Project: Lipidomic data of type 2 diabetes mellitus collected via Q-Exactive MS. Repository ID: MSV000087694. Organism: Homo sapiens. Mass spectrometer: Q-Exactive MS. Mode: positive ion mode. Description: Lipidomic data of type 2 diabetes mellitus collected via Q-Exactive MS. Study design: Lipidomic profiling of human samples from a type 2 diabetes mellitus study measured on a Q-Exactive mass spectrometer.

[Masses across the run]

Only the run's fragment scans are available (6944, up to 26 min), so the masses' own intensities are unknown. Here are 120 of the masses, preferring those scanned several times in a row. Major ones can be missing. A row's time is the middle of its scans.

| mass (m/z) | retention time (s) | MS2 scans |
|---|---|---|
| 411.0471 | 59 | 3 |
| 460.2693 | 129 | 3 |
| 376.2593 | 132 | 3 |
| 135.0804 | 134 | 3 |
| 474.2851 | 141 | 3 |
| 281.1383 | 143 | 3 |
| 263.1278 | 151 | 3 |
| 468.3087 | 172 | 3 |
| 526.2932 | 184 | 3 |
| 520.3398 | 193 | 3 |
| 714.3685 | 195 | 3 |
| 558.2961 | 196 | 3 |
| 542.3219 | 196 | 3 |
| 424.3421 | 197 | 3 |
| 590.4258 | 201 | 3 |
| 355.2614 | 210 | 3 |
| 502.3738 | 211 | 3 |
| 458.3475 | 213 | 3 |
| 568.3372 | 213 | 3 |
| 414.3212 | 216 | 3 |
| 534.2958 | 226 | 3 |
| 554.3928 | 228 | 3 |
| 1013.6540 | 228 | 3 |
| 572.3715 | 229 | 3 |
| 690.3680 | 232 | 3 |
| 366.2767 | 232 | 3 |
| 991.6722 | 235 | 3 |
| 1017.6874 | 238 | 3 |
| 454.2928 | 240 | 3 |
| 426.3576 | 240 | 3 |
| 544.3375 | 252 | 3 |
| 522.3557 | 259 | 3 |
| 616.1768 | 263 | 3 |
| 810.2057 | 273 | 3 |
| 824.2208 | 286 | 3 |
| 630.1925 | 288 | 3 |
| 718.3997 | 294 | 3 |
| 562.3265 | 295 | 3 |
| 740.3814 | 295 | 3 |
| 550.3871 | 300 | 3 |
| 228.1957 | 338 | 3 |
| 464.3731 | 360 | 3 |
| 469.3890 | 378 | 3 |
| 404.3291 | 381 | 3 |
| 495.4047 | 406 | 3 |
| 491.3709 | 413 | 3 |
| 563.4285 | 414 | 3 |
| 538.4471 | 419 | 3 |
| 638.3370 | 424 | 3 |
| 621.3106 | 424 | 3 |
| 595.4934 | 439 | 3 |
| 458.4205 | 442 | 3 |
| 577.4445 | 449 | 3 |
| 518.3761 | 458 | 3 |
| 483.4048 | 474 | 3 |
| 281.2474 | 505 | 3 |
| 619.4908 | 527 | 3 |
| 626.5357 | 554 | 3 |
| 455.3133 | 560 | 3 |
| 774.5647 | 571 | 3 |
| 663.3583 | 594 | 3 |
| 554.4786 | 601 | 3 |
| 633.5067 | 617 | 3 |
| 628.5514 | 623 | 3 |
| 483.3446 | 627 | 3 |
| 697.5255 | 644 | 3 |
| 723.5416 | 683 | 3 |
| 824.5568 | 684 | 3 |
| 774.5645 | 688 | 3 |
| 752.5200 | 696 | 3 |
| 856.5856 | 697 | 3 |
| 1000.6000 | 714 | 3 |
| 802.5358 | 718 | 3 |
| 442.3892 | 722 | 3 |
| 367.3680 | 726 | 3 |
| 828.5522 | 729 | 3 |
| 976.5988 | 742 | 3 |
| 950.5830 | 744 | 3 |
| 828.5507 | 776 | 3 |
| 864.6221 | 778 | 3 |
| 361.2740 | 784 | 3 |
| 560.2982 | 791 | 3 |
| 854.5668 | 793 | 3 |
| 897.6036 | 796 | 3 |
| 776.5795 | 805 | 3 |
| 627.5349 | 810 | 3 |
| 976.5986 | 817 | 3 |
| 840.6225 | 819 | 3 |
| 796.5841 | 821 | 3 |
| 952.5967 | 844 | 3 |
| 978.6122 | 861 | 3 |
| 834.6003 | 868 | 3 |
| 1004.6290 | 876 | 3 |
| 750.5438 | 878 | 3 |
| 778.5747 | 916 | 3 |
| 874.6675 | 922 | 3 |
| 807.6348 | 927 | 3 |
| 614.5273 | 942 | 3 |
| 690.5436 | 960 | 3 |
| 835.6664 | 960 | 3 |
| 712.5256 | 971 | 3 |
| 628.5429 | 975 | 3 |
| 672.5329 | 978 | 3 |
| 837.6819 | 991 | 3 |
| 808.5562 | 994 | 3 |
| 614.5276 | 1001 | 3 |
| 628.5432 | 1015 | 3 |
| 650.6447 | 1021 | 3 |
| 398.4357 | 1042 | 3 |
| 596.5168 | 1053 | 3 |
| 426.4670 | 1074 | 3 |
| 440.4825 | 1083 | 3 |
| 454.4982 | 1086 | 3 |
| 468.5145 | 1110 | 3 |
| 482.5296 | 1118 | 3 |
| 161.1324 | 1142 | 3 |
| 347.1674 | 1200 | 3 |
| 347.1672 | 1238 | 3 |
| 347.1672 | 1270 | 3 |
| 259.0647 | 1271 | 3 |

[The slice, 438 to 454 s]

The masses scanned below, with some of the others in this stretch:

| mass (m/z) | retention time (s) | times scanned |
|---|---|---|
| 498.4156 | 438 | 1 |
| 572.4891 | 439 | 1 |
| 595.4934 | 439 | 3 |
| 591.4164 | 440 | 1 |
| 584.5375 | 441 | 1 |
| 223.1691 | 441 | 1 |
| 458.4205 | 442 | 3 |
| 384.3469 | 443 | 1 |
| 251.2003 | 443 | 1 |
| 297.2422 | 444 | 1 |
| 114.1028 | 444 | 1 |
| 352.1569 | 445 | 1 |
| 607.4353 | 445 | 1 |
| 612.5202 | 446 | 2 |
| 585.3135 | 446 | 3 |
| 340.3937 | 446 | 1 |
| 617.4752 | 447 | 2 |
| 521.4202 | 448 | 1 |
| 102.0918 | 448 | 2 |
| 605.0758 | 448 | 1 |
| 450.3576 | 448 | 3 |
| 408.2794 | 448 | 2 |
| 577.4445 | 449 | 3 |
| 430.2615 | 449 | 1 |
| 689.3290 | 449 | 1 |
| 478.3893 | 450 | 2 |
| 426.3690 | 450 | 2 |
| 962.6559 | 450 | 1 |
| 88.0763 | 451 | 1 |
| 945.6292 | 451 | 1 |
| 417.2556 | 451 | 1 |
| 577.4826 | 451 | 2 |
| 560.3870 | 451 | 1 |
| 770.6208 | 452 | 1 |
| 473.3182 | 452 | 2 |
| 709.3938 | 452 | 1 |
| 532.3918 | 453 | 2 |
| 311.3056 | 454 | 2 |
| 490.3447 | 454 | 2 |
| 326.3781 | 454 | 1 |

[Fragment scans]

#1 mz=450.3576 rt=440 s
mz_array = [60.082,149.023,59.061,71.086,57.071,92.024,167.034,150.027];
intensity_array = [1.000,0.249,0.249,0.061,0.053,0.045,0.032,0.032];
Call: Best ion formula, uncertain: C27H48NO4+. This ion alone may not settle the call. (p = 0.77).
Peak assignments: 57.071 = C4H9+; 71.086 = C5H11+; 149.023 = C8H5O3+

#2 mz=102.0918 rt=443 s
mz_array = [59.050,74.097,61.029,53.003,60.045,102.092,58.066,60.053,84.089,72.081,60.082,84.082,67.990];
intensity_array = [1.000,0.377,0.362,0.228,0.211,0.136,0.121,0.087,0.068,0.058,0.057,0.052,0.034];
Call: Best ion formula, uncertain: C5H12NO+. (p = 0.90).
Peak assignments: 58.066 = C3H8N+ loss of C2H4O; 59.050 = C3H7O+ loss of C2H5N; 60.045 = C2H6NO+ loss of C3H6; 60.082 = C3H10N+ loss of C2H2O; 72.081 = C4H10N+ loss of CH2O; 74.097 = C4H12N+ loss of CO; 84.082 = C5H10N+ loss of H2O; 102.092 = C5H12NO+ precursor

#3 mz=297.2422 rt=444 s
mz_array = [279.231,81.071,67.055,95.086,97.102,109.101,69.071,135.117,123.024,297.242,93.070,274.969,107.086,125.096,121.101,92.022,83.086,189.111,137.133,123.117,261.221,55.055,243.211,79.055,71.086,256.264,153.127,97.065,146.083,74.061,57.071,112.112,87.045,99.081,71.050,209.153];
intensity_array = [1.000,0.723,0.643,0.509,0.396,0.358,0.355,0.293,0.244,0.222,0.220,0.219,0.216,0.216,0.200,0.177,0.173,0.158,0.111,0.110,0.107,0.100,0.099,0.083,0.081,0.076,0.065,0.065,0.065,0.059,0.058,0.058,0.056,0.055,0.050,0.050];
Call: Composition C18H33O3+; not identified further. (p = 1.00).
Peak assignments: 55.055 = C4H7+; 57.071 = C4H9+; 67.055 = C5H7+; 69.071 = C5H9+; 71.050 = C4H7O+; 71.086 = C5H11+; 79.055 = C6H7+; 81.071 = C6H9+; 83.086 = C6H11+; 87.045 = C4H7O2+; 93.070 = C7H9+; 95.086 = C7H11+; 97.065 = C6H9O+; 97.102 = C7H13+; 99.081 = C6H11O+; 107.086 = C8H11+; 109.101 = C8H13+; 121.101 = C9H13+; 123.117 = C9H15+; 125.096 = C8H13O+; 135.117 = C10H15+; 137.133 = C10H17+; 153.127 = C10H17O+; 243.211 = C18H27+ loss of 3 H2O; 297.242 = C18H33O3+ precursor

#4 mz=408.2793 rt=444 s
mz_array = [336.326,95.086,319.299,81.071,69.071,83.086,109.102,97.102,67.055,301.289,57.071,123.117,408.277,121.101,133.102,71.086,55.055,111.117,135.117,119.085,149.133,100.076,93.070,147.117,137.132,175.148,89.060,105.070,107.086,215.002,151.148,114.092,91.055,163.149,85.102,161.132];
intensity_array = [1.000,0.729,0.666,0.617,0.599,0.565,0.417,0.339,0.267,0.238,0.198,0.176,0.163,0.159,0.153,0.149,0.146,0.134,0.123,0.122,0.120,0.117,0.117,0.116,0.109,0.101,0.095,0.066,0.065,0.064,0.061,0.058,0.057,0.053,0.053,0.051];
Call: Low-mass fragments fit 163.149 C12H19+, 151.148 C11H19+, 149.133 C11H17+, 135.117 C10H15+, 133.102 C10H13+, 123.117 C9H15+, 121.101 C9H13+, 114.092 C6H12NO+, 111.117 C8H15+, 109.102 C8H13+, 107.086 C8H11+, 105.070 C8H9+, 100.076 C5H10NO+, 97.102 C7H13+, 95.086 C7H11+, 93.070 C7H9+, 91.055 C7H7+, 89.060 C4H9O2+, 85.102 C6H13+, 83.086 C6H11+, 81.071 C6H9+, 71.086 C5H11+, 69.071 C5H9+.

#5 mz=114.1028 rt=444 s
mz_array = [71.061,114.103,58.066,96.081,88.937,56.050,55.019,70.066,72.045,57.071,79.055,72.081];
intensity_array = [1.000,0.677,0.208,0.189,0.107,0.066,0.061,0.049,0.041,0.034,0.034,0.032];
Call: C5H12N3+; most likely C5H11N3 as [M+H]+. No structure assigned. (p = 0.73).
Peak assignments: 56.050 = C3H6N+ loss of C2H6N2; 58.066 = C3H8N+ loss of C2H4N2; 70.066 = C4H8N+ loss of CH4N2; 71.061 = C3H7N2+ loss of C2H5N; 114.103 = C5H12N3+ precursor

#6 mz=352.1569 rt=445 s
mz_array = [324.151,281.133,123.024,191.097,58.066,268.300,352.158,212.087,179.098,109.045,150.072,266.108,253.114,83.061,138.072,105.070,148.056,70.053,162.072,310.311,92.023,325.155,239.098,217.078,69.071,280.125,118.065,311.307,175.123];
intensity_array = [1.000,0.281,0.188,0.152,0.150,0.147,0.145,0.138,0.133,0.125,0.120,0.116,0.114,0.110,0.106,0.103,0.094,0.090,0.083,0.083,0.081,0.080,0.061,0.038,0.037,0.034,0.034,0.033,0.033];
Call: Low-mass fragments fit 105.070 C8H9+, 83.061 C4H7N2+.

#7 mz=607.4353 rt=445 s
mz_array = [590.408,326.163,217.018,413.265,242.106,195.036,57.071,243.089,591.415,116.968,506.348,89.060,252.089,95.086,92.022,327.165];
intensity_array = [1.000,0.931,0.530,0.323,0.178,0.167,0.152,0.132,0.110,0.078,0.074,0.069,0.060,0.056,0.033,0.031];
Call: Low-mass fragments fit 95.086 C7H11+, 89.060 C4H9O2+.

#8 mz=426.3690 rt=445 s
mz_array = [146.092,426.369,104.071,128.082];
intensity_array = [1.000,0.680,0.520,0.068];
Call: Low-mass fragments fit 128.082 C5H10N3O+, 104.071 C4H10NO2+.

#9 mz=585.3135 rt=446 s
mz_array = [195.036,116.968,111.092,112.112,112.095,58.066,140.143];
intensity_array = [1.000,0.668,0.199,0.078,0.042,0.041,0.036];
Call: Low-mass fragments fit 112.112 C7H14N+, 111.092 C6H11N2+.

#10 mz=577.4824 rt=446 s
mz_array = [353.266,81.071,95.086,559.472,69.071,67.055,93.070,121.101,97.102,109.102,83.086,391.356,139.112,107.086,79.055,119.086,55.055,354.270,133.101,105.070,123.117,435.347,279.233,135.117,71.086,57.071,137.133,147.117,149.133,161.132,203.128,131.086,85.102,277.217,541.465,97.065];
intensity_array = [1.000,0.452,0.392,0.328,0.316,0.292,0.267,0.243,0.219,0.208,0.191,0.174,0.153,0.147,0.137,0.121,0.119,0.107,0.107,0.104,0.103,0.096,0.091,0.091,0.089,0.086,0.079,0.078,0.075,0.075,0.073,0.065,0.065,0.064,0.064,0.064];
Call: Composition C36H65O5+; not identified further. (p = 0.94).
Peak assignments: 55.055 = C4H7+; 57.071 = C4H9+; 67.055 = C5H7+; 69.071 = C5H9+; 71.086 = C5H11+; 79.055 = C6H7+; 81.071 = C6H9+; 83.086 = C6H11+; 85.102 = C6H13+; 93.070 = C7H9+; 95.086 = C7H11+; 97.065 = C6H9O+; 97.102 = C7H13+; 105.070 = C8H9+; 107.086 = C8H11+; 109.102 = C8H13+; 119.086 = C9H11+; 121.101 = C9H13+; 123.117 = C9H15+; 131.086 = C10H11+; 133.101 = C10H13+; 135.117 = C10H15+; 137.133 = C10H17+; 139.112 = C9H15O+; 147.117 = C11H15+; 149.133 = C11H17+; 161.132 = C12H17+; 203.128 = C10H19O4+; 277.217 = C18H29O2+; 279.233 = C18H31O2+; 435.347 = C27H47O4+; 559.472 = C36H63O4+ loss of H2O

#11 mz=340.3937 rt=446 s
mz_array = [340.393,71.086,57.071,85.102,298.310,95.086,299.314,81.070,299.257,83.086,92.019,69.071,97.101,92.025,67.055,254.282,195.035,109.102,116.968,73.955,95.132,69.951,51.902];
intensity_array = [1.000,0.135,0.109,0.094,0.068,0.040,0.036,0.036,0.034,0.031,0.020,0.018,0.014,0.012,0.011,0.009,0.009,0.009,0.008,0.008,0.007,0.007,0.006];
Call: Best ion formula, uncertain: C23H50N+. (p = 0.66).
Peak assignments: 57.071 = C4H9+; 69.071 = C5H9+; 71.086 = C5H11+; 83.086 = C6H11+; 85.102 = C6H13+; 97.101 = C7H13+; 340.393 = C23H50N+ precursor

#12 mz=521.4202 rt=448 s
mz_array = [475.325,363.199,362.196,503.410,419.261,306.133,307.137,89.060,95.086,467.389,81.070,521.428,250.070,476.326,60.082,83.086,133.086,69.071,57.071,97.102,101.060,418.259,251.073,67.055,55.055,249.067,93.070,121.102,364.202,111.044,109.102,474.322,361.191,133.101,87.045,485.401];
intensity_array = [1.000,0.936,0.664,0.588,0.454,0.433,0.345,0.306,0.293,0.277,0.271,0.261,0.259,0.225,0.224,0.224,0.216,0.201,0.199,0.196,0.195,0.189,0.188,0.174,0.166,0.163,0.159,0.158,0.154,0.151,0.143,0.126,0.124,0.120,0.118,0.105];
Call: Precursor loses 2 H2O to 485.401, 3 H2O to 467.389. Low-mass fragments fit 133.086 C6H13O3+, 121.102 C9H13+, 111.044 C6H7O2+, 109.102 C8H13+, 101.060 C5H9O2+, 97.102 C7H13+, 95.086 C7H11+, 93.070 C7H9+, 89.060 C4H9O2+, 87.045 C4H7O2+, 83.086 C6H11+, 81.070 C6H9+, 69.071 C5H9+, 67.055 C5H7+.

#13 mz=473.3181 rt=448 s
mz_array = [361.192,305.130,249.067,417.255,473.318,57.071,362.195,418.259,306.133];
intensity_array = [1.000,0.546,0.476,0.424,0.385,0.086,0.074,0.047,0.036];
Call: C29H46O3P+; most likely C29H45O3P as [M+H]+. No structure assigned.

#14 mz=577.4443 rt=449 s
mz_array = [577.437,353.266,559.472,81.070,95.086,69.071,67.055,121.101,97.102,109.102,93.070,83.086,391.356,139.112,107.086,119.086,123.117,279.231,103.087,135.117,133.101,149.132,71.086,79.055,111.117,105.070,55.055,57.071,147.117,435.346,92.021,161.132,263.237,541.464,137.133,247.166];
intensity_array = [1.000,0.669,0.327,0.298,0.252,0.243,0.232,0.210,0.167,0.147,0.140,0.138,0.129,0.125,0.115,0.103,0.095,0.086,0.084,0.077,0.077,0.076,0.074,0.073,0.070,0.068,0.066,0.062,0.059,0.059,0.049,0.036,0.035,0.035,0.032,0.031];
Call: Low-mass fragments fit 149.132 C11H17+, 135.117 C10H15+, 133.101 C10H13+, 123.117 C9H15+, 121.101 C9H13+, 119.086 C9H11+, 111.117 C8H15+, 109.102 C8H13+, 107.086 C8H11+, 105.070 C8H9+, 103.087 C4H11N2O+, 97.102 C7H13+, 95.086 C7H11+, 93.070 C7H9+, 83.086 C6H11+, 81.070 C6H9+, 79.055 C6H7+, 71.086 C5H11+, 67.055 C5H7+.

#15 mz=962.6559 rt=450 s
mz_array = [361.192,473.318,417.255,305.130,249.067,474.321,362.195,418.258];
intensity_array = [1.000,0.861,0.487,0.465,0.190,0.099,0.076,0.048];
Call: Elutes with scan 13, and together they fit one molecule, C29H45O3P, as [M+H]+ there and [2M+NH4]+ here. So this ion is probably C58H94NO6P2+.
Peak assignments: 361.192 = C14H35O6P2+; 417.255 = C18H43O6P2+; 473.318 = C22H51O6P2+

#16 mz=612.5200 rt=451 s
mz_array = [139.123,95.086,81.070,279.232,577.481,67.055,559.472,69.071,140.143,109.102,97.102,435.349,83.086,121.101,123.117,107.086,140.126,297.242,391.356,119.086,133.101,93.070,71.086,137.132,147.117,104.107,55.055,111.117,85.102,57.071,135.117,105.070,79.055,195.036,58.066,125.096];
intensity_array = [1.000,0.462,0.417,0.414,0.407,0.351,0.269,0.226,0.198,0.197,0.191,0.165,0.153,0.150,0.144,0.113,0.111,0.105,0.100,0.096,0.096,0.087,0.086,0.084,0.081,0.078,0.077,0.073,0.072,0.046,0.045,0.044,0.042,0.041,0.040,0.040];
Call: Best ion formula, uncertain: C36H70NO6+. (p = 0.79).
Peak assignments: 55.055 = C4H7+; 57.071 = C4H9+; 67.055 = C5H7+; 69.071 = C5H9+; 71.086 = C5H11+; 79.055 = C6H7+; 81.070 = C6H9+; 83.086 = C6H11+; 85.102 = C6H13+; 93.070 = C7H9+; 95.086 = C7H11+; 97.102 = C7H13+; 105.070 = C8H9+; 107.086 = C8H11+; 109.102 = C8H13+; 111.117 = C8H15+; 119.086 = C9H11+; 121.101 = C9H13+; 123.117 = C9H15+; 133.101 = C10H13+; 135.117 = C10H15+; 137.132 = C10H17+; 147.117 = C11H15+; 279.232 = C18H31O2+; 297.242 = C18H33O3+

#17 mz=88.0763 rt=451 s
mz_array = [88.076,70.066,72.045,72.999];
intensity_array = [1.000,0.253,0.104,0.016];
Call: C4H10NO+; most likely C4H9NO as [M+H]+. No structure assigned. (p = 0.83).
Peak assignments: 70.066 = C4H8N+ loss of H2O; 72.045 = C3H6NO+ loss of CH4; 88.076 = C4H10NO+ precursor

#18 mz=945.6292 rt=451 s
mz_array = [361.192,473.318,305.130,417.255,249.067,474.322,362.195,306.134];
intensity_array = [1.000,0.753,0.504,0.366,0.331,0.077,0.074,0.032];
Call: Elutes with scan 13, and the two masses fit one molecule, C29H45O3P, as [M+H]+ there and [2M+H]+ here. That would make the ion C58H91O6P2+.
Peak assignments: 361.192 = C14H35O6P2+; 417.255 = C18H43O6P2+; 473.318 = C22H51O6P2+

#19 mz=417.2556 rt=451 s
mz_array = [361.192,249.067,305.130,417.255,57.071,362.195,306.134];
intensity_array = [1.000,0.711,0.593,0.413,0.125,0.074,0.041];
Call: C25H38O3P+; most likely C25H37O3P as [M+H]+. No structure assigned.

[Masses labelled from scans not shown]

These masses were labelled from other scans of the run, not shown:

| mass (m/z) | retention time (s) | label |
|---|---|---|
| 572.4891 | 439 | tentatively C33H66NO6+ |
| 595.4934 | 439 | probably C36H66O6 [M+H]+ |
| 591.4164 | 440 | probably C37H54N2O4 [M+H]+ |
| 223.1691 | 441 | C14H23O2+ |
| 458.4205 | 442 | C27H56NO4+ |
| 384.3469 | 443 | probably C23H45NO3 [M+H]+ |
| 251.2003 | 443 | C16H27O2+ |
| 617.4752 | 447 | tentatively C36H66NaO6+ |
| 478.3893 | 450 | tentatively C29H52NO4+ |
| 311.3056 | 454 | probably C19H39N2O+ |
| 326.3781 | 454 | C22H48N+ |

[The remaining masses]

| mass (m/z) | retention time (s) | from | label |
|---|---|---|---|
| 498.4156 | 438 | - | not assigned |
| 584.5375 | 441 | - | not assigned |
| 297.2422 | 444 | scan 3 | C18H33O3+ |
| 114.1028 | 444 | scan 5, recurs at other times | probably C5H11N3 [M+H]+ (perhaps background, or a peak's tail) |
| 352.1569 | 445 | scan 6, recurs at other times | not assigned (perhaps background, or a peak's tail) |
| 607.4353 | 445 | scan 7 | not assigned |
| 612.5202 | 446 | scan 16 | tentatively C36H70NO6+ |
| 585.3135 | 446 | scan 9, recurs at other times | not assigned (perhaps background, or a peak's tail) |
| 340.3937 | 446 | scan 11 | tentatively C23H50N+ |
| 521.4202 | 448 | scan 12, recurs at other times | not assigned (perhaps background, or a peak's tail) |
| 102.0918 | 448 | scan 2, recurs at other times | tentatively C5H12NO+ (perhaps background, or a peak's tail) |
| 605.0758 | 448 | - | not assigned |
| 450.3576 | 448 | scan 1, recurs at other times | tentatively C27H48NO4+ (perhaps background, or a peak's tail) |
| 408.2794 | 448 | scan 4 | not assigned |
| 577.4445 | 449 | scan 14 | not assigned |
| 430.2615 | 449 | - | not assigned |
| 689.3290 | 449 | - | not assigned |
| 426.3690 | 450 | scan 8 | not assigned |
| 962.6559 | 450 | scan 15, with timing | probably [2M+NH4]+ of the molecule that gives 473.3182 (C29H45O3P) |
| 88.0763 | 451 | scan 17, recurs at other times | probably C4H9NO [M+H]+ (perhaps background, or a peak's tail) |
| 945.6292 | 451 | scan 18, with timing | probably [2M+H]+ of the molecule that gives 473.3182 (C29H45O3P) |
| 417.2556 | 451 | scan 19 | probably C25H37O3P [M+H]+ |
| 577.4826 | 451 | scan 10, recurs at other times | C36H65O5+ (perhaps background, or a peak's tail) |
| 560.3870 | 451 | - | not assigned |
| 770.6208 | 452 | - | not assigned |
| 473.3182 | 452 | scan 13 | probably C29H45O3P [M+H]+ |
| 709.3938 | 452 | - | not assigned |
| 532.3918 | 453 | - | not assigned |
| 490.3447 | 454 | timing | probably [M+NH4]+ of the molecule that gives 473.3182 (C29H45O3P) |

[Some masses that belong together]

- At 452 s, 4 masses probably come from one molecule, C29H45O3P: 473.3182 [M+H]+, 490.3447 [M+NH4]+, 945.6292 [2M+H]+ and 962.6559 [2M+NH4]+.